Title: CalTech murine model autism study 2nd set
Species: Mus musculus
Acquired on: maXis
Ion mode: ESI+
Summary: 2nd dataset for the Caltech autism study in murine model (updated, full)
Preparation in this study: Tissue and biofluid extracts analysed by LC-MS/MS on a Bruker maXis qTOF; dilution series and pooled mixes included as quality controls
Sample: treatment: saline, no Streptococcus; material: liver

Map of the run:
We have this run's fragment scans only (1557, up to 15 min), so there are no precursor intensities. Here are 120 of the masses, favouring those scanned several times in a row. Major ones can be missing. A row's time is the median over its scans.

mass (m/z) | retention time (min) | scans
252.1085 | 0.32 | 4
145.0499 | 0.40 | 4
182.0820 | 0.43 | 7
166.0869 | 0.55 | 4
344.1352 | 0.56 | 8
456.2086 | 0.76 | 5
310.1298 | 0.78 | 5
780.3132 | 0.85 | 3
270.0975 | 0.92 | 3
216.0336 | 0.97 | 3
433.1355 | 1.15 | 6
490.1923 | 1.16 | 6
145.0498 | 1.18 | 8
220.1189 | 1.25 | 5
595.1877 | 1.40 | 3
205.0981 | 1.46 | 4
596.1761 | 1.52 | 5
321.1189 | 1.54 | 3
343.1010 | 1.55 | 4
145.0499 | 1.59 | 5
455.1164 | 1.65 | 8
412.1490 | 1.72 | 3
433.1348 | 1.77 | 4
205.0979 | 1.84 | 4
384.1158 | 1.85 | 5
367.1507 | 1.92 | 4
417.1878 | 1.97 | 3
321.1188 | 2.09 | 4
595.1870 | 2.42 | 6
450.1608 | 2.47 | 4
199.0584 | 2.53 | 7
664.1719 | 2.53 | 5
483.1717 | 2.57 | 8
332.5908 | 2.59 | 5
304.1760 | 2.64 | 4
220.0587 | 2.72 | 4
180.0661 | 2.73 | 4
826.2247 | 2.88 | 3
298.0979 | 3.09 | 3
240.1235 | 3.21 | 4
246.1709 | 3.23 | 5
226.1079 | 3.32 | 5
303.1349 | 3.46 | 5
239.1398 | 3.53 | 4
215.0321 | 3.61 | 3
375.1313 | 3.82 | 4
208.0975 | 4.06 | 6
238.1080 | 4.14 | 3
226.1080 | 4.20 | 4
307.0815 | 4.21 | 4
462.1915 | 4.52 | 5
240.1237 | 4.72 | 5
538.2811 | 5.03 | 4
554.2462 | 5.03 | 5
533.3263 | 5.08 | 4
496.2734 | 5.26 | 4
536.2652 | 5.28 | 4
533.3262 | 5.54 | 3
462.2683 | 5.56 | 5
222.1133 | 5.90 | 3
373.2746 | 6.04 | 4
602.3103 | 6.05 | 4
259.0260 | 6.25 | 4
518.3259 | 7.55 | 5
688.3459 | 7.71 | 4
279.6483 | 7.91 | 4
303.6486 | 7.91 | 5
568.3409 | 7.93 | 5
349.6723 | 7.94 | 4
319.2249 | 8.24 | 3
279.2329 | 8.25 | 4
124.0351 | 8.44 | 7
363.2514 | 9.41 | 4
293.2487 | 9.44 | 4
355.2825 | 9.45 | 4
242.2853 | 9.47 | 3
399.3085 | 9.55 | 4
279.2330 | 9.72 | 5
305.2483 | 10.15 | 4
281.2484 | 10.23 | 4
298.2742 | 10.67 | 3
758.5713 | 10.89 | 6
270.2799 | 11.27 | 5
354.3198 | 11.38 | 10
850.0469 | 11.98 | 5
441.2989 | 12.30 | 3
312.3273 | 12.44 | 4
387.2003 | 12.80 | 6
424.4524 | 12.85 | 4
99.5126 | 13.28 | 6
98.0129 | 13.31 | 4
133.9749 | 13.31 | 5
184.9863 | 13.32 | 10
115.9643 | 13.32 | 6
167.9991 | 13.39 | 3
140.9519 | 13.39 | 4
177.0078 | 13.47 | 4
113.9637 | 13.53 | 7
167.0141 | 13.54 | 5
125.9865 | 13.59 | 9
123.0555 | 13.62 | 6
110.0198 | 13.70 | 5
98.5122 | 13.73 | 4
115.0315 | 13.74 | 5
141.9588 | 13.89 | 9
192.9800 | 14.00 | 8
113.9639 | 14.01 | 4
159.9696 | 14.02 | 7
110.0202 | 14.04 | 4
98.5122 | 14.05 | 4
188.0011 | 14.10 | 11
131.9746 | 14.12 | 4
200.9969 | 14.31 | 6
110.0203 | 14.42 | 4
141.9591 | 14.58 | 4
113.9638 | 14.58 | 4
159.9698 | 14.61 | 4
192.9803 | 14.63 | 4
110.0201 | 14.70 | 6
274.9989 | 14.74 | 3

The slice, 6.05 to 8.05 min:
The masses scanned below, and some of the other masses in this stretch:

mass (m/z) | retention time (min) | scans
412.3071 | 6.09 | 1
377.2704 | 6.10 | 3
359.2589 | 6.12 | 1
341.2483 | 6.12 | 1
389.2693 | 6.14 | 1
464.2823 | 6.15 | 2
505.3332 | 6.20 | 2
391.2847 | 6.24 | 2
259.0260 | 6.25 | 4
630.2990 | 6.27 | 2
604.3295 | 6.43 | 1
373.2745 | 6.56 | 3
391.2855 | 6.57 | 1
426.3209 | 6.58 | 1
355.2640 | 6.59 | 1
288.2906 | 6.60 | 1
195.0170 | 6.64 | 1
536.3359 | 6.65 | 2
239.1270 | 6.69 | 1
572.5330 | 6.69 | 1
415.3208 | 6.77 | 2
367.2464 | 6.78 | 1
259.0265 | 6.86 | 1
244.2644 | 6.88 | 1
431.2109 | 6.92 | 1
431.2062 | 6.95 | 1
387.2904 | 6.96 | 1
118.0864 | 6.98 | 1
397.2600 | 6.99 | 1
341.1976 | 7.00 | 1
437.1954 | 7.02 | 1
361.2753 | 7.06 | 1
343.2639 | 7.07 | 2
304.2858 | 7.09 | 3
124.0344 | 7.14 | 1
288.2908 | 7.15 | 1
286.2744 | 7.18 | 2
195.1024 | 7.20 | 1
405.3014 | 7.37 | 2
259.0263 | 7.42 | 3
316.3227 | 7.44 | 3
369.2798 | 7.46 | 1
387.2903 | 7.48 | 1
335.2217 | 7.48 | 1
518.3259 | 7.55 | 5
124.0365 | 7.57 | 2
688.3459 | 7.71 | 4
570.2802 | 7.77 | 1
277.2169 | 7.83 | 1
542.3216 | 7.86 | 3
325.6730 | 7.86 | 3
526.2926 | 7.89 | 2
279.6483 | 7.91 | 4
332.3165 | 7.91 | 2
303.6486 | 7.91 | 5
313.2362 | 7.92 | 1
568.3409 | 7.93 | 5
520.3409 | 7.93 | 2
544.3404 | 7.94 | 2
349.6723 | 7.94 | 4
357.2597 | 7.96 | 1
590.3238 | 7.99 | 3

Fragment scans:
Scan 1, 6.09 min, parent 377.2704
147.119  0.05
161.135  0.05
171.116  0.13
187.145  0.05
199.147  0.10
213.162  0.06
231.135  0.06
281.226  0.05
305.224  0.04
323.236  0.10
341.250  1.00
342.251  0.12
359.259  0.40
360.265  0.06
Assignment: Composition C23H37O4+; not identified further. Estimated probability 0.99. Likely class: Steroids and steroid derivatives.
Peak formulas, by exact mass:
- 171.116: C13H15+
- 199.147: C15H19+
- 213.162: C16H21+
- 281.226: C21H29+
- 323.236: C23H31O+
- 341.250: C23H33O2+
- 359.259: C23H35O3+

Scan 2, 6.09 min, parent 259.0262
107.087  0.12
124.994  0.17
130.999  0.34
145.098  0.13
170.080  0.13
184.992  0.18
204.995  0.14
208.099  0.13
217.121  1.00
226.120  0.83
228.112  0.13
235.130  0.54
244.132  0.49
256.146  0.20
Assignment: Probably not a sample metabolite as such: iron adduct ion, FeC9H15O5+. A better scan would help confirm this. Estimated probability 0.70.

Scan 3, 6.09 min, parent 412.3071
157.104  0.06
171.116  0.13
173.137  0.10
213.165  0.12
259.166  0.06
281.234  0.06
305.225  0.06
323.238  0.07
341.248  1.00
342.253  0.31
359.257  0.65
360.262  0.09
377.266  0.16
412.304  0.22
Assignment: [M+NH4]+ of C23H38O5; probably Norcholic acid, CC(CC(=O)O)C1CCC2C3C(O)CC4CC(O)CCC4(C)C3CC(O)C12C or a near isomer. Estimated probability 0.85. Likely class: Steroids and steroid derivatives.
Peak formulas, by exact mass:
- 171.116: C13H15+
- 213.165: C16H21+
- 323.238: C23H31O+
- 341.248: C23H33O2+
- 359.257: C23H35O3+
- 412.304: precursor
Chance of each structure for C23H38O5 [M+NH4]+:
- Norcholic acid, CC(CC(=O)O)C1CCC2C3C(O)CC4CC(O)CCC4(C)C3CC(O)C12C (0.29)
- CC(CCC(=O)O)C1CCC2C1C(O)CC1C2C(O)CC2CC(O)CCC21C (0.06)
- Noravicholic acid, CC(CC(=O)O)C1C(O)CC2C3C(O)CC4CC(O)CCC4(C)C3CCC21C (0.05)
- something else (0.60)

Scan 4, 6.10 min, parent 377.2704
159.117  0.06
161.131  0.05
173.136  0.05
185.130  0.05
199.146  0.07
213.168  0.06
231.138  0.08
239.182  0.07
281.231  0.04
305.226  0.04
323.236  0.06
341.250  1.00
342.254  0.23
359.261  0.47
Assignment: Appears at about the same time as scan 3, and the two masses fit one molecule, C23H38O5, as [M+NH4]+ there and [M+H-H2O]+ here. The ion is then C23H37O4+.
Peak formulas, by exact mass:
- 159.117: C12H15+
- 231.138: C15H19O2+
- 305.226: C23H29+
- 323.236: C23H31O+
- 341.250: C23H33O2+
- 359.261: C23H35O3+

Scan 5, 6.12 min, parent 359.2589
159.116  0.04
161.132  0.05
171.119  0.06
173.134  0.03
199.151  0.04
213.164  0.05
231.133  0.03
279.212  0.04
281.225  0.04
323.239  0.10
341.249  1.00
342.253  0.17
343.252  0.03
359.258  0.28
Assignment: Elutes with scan 3, and together they fit one molecule, C23H38O5, as [M+NH4]+ there and [M+H-2H2O]+ here. So this ion is probably C23H35O3+.
Peak formulas, by exact mass:
- 161.132: C12H17+
- 213.164: C16H21+
- 281.225: C21H29+
- 323.239: C23H31O+
- 341.249: C23H33O2+
- 359.258: precursor

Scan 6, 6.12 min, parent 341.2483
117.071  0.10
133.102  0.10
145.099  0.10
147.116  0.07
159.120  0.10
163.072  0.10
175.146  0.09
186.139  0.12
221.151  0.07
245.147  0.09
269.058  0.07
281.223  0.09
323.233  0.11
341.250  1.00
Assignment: Composition C23H33O2+; not identified further. May be an in-source fragment.

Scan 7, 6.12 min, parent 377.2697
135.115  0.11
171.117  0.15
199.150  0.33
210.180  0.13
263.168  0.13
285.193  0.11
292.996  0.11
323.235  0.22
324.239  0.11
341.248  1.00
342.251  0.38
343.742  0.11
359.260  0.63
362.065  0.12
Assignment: Elutes with scan 3, and the two masses fit one molecule, C23H38O5, as [M+NH4]+ there and [M+H-H2O]+ here. So this ion is probably C23H37O4+.

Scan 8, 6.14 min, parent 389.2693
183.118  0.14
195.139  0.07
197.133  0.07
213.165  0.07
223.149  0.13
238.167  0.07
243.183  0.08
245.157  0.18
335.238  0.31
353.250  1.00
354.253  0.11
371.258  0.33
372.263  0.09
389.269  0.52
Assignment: Composition C24H37O4+; not identified further. Estimated probability 1.00. Likely class: Steroids and steroid derivatives.
Peak formulas, by exact mass:
- 183.118: C14H15+
- 195.139: C12H19O2+
- 197.133: C15H17+
- 213.165: C16H21+
- 335.238: C24H31O+
- 353.250: C24H33O2+
- 371.258: C24H35O3+
- 389.269: precursor

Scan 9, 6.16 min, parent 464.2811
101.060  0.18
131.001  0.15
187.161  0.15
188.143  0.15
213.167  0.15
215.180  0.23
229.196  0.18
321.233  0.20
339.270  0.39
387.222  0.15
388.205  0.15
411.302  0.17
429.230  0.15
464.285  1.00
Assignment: Tentative composition C26H42NO4S+. A better scan would help confirm this.

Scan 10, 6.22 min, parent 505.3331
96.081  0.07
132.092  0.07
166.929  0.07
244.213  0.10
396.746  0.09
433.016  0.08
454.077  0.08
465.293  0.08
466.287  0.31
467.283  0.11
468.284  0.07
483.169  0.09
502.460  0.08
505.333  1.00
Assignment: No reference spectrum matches. Formula: undetermined. By mass alone: 96.081 C6H10N+.

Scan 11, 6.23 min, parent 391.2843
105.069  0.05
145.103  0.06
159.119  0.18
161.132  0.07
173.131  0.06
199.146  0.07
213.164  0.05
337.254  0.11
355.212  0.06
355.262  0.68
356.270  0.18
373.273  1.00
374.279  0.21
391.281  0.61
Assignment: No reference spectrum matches. Formula: undetermined. Precursor loses H2O to 373.273, 2 H2O to 355.262, 3 H2O to 337.254.

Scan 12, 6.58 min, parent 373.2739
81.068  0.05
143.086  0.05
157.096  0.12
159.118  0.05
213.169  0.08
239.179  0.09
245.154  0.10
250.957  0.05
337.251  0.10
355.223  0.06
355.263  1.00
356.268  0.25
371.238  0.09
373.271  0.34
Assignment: Composition C24H37O3+; not identified further. Estimated probability 1.00. Likely class: Steroids and steroid derivatives.
Peak formulas, by exact mass:
- 143.086: C11H11+
- 159.118: C12H15+
- 239.179: C18H23+
- 245.154: C16H21O2+
- 337.251: C24H33O+
- 355.263: C24H35O2+
- 373.271: precursor

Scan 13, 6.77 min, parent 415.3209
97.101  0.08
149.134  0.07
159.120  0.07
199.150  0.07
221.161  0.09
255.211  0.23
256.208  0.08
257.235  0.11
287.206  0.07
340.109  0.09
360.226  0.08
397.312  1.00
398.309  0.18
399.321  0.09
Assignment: Composition C27H43O3+; not identified further. Estimated probability 1.00. Likely class: Steroids and steroid derivatives.
Peak formulas, by exact mass:
- 97.101: C7H13+
- 255.211: C19H27+
- 397.312: C27H41O2+

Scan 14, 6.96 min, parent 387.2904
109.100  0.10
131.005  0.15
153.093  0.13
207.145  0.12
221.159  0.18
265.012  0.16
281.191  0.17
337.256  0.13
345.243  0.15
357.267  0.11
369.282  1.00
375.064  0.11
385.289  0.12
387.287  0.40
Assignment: Composition C25H39O3+; not identified further. Estimated probability 0.91.
Peak formulas, by exact mass:
- 109.100: C8H13+
- 337.256: C24H33O+
- 345.243: C22H33O3+
- 369.282: C25H37O2+
- 387.287: precursor

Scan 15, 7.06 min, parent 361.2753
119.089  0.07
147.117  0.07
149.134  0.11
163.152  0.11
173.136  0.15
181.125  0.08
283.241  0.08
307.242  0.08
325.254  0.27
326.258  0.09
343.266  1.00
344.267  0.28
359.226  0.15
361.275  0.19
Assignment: Composition C23H37O3+; not identified further. Estimated probability 0.96.
Peak formulas, by exact mass:
- 147.117: C11H15+
- 283.241: C21H31+
- 307.242: C23H31+
- 325.254: C23H33O+
- 343.266: C23H35O2+
- 361.275: precursor

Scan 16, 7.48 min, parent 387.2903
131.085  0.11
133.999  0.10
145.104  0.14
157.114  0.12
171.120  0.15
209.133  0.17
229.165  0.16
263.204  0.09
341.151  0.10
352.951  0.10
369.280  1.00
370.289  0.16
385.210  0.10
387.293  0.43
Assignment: Composition C25H39O3+; not identified further. Estimated probability 0.99.
Peak formulas, by exact mass:
- 131.085: C10H11+
- 209.133: C16H17+
- 369.280: C25H37O2+
- 370.289: C25H38O2+•
- 387.293: precursor

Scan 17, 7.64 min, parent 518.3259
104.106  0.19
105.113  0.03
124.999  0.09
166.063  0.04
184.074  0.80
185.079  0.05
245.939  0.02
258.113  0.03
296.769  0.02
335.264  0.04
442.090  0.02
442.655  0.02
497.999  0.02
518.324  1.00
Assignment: lysophosphatidylcholine; LPC 18:3; C26H48NO7P; [M+H]+. The chain is known only by its carbons and double bonds.
Peak formulas, by exact mass:
- 104.106: C5H14NO+
- 124.999: C2H6O4P+
- 166.063: C5H13NO3P+
- 184.074: C5H15NO4P+
- 518.324: precursor

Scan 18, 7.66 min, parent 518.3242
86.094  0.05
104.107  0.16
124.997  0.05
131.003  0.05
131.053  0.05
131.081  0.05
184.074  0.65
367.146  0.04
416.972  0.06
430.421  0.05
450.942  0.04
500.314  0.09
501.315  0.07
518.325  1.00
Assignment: LPC 18:3, C26H48NO7P, [M+H]+; lysophosphatidylcholine by its class-specific fragments.
Peak formulas, by exact mass:
- 104.107: C5H14NO+
- 184.074: C5H15NO4P+
- 500.314: C26H47NO6P+
- 518.325: precursor

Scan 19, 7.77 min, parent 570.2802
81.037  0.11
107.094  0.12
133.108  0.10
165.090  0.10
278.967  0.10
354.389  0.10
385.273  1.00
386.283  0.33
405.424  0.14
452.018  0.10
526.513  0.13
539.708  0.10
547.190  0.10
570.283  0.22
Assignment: Tentative composition C28H45NO9P+. A better scan would help confirm this.

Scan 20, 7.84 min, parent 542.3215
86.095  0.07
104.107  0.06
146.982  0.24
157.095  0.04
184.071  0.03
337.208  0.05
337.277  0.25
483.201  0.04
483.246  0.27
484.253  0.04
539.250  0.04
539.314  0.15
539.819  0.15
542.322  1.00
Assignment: A weak lead: LPC 18:2, C26H50NO7P, [M+Na]+. Estimated probability 0.58.
Peak formulas, by exact mass:
- 104.107: C5H14NO+
- 146.982: C2H5NaO4P+
- 483.246: C23H41NaO7P+
- 542.322: precursor

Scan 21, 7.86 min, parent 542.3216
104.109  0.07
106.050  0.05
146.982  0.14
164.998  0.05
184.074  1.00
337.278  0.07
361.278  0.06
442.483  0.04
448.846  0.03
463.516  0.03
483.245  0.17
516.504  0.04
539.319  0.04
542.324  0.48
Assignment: Composition C26H50NNaO7P+; not identified further. Estimated probability 0.98. Likely class: Glycerophospholipids. This ion alone may not settle the call.
Peak formulas, by exact mass:
- 106.050: C3H8NO3+
- 146.982: C2H5NaO4P+
- 542.324: precursor

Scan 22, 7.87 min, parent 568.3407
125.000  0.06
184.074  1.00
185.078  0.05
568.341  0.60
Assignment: Composition C30H51NO7P+; not identified further. Estimated probability 0.99. Likely class: Glycerophospholipids.
Peak formulas, by exact mass:
- 125.000: C2H6O4P+
- 184.074: C5H15NO4P+
- 568.341: precursor

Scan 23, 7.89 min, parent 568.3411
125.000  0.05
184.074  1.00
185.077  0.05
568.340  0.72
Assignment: Composition C30H51NO7P+; not identified further. Estimated probability 0.99. Likely class: Glycerophospholipids.
Peak formulas, by exact mass:
- 125.000: C2H6O4P+
- 184.074: C5H15NO4P+
- 568.340: precursor

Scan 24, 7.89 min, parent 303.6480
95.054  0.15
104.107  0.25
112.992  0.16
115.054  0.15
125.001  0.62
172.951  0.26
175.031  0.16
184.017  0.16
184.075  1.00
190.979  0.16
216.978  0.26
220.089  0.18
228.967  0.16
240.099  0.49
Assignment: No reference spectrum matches. Formula: undetermined.

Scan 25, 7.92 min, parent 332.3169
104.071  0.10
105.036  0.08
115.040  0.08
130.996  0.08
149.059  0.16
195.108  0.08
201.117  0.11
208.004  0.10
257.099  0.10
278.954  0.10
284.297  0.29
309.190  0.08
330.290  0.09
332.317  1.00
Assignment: Composition C19H42NO3+; not identified further. A better scan would help confirm this.

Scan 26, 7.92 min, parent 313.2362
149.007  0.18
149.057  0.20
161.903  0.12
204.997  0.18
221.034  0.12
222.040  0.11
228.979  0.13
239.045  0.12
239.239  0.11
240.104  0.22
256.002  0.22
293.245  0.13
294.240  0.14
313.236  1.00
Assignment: Composition C18H33O4+; not identified further. A better scan would help confirm this. Much of the strong signal is not assigned to this ion.

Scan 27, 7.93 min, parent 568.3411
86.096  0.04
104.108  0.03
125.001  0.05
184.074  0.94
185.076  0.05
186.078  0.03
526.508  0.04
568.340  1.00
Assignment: [M+H]+ of LPC 22:6, C30H50NO7P (rule-based lipid annotation). Double-bond position and branching are not determined.
Peak formulas, by exact mass:
- 86.096: C5H12N+
- 125.001: C2H6O4P+
- 184.074: C5H15NO4P+
- 568.340: precursor

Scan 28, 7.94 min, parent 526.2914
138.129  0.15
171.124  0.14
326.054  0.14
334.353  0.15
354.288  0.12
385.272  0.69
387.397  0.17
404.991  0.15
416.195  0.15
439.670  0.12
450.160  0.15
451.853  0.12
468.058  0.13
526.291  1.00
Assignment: Lipid: LPE 22:6 (C27H44NO7P, [M+H]+).
Peak formulas, by exact mass:
- 138.129: C9H16N+
- 326.054: C14H15O7P+•
- 416.195: C20H33O7P+•
- 526.291: precursor

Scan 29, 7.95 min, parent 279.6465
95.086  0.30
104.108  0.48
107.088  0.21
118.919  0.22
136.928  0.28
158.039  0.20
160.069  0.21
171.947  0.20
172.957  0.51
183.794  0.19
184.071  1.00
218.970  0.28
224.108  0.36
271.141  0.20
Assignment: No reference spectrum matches. Formula: undetermined.

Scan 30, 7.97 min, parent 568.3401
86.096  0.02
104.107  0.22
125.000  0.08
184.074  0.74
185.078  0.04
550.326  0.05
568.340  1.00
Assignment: lysophosphatidylcholine; LPC 22:6; C30H50NO7P; [M+H]+.
Peak formulas, by exact mass:
- 104.107: C5H14NO+
- 125.000: C2H6O4P+
- 184.074: C5H15NO4P+
- 568.340: precursor

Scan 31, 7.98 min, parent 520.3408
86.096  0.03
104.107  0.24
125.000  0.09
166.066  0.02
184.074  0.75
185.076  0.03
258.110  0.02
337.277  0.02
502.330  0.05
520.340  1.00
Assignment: Comes out with scan 20, and together they fit one molecule, C26H50NO7P, as [M+Na]+ there and [M+H]+ here. Lipid: LPC 18:2 (C26H50NO7P, [M+H]+). Double-bond position and branching are not determined.
Peak formulas, by exact mass:
- 86.096: C5H12N+
- 104.107: C5H14NO+
- 125.000: C2H6O4P+
- 184.074: C5H15NO4P+
- 502.330: C26H49NO6P+
- 520.340: precursor

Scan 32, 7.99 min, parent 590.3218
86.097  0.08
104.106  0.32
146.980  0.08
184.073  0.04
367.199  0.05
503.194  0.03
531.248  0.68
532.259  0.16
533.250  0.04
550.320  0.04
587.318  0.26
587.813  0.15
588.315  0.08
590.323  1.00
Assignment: Elutes with scan 27, and together they fit one molecule, C30H50NO7P, as [M+H]+ there and [M+Na]+ here. Likely the lipid LPC 22:6 (C30H50NO7P, [M+Na]+). Estimated probability 0.82.
Peak formulas, by exact mass:
- 86.097: C5H12N+
- 104.106: C5H14NO+
- 531.248: C27H41NaO7P+
- 532.259: C27H42NaO7P+•
- 590.323: precursor

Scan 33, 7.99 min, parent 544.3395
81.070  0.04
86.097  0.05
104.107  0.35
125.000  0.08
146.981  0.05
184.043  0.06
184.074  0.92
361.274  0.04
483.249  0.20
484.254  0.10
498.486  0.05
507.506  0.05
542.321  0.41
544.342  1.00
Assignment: Likely the lipid LPC 20:4 (C28H50NO7P, [M+H]+). Estimated probability 0.89.
Peak formulas, by exact mass:
- 81.070: C6H9+
- 86.097: C5H12N+
- 104.107: C5H14NO+
- 125.000: C2H6O4P+
- 184.074: C5H15NO4P+
- 544.342: precursor

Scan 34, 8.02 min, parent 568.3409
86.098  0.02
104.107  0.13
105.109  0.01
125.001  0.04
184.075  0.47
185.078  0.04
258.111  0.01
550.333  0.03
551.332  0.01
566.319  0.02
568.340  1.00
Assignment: lysophosphatidylcholine; LPC 22:6; C30H50NO7P; [M+H]+. Double-bond position and branching are not determined.
Peak formulas, by exact mass:
- 104.107: C5H14NO+
- 125.001: C2H6O4P+
- 550.333: C30H49NO6P+
- 568.340: precursor

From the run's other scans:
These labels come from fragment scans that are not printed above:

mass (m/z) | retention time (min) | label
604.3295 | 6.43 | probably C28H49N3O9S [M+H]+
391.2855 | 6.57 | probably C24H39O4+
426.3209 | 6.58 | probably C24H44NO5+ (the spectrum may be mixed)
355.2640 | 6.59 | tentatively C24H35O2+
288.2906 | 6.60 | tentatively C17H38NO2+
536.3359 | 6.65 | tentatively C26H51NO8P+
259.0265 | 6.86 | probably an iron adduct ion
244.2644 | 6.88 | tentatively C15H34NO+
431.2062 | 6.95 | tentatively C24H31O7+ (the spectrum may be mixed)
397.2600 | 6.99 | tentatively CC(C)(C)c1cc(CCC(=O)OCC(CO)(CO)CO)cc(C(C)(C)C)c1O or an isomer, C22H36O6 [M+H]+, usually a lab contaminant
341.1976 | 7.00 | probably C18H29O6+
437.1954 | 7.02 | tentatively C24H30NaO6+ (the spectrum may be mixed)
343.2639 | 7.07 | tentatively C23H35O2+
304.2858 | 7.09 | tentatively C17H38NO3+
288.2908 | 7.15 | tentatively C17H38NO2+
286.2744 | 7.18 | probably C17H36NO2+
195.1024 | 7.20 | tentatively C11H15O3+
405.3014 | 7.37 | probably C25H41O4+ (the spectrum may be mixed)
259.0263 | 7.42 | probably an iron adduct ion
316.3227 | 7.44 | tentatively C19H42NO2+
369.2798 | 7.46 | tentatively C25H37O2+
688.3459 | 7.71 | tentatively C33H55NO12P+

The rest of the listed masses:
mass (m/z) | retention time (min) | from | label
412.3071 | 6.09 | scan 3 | likely Norcholic acid or an isomer, C23H38O5 [M+NH4]+
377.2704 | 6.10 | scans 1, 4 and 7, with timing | probably [M+H-H2O]+ of the molecule that gives 412.3071 (likely Norcholic acid or an isomer)
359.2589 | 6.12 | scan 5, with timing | probably [M+H-2H2O]+ of the molecule that gives 412.3071 (likely Norcholic acid or an isomer)
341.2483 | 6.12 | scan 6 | probably C23H33O2+
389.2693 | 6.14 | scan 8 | C24H37O4+
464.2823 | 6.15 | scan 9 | tentatively C26H42NO4S+
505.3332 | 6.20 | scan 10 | no label
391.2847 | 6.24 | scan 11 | no label
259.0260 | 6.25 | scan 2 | probably an iron adduct ion
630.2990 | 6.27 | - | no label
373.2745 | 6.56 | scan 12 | C24H37O3+
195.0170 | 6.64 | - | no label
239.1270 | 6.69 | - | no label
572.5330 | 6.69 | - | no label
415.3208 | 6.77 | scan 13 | C27H43O3+
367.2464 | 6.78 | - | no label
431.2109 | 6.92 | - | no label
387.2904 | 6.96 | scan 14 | C25H39O3+
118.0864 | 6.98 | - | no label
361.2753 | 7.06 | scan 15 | C23H37O3+
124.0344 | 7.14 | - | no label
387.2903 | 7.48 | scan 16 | C25H39O3+
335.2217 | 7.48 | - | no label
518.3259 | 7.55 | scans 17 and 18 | LPC 18:3, C26H48NO7P [M+H]+
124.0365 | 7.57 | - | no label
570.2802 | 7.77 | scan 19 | tentatively C28H45NO9P+
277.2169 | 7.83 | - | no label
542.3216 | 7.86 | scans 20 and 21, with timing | probably [M+Na]+ of the molecule that gives 520.3409 (LPC 18:2)
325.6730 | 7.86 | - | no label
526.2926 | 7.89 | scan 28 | LPE 22:6, C27H44NO7P [M+H]+
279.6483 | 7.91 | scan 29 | no label
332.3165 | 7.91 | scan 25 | probably C19H42NO3+
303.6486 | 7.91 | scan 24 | no label
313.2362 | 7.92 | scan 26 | probably C18H33O4+ (the spectrum may be mixed)
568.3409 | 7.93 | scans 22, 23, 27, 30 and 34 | LPC 22:6, C30H50NO7P [M+H]+
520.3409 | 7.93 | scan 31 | LPC 18:2, C26H50NO7P [M+H]+
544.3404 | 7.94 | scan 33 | likely LPC 20:4, C28H50NO7P [M+H]+
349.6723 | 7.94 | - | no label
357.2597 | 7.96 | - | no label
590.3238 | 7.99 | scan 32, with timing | probably [M+Na]+ of the molecule that gives 568.3409 (LPC 22:6)

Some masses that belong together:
- At 6.09 min, 3 masses probably come from one molecule, likely Norcholic acid or an isomer (C23H38O5): 412.3071 [M+NH4]+, 377.2704 [M+H-H2O]+ and 359.2589 [M+H-2H2O]+.
- At 7.93 min, 2 masses probably come from one molecule, LPC 22:6 (C30H50NO7P): 568.3409 [M+H]+ and 590.3238 [M+Na]+.
- At 7.93 min, 2 masses probably come from one molecule, LPC 18:2 (C26H50NO7P): 520.3409 [M+H]+ and 542.3216 [M+Na]+.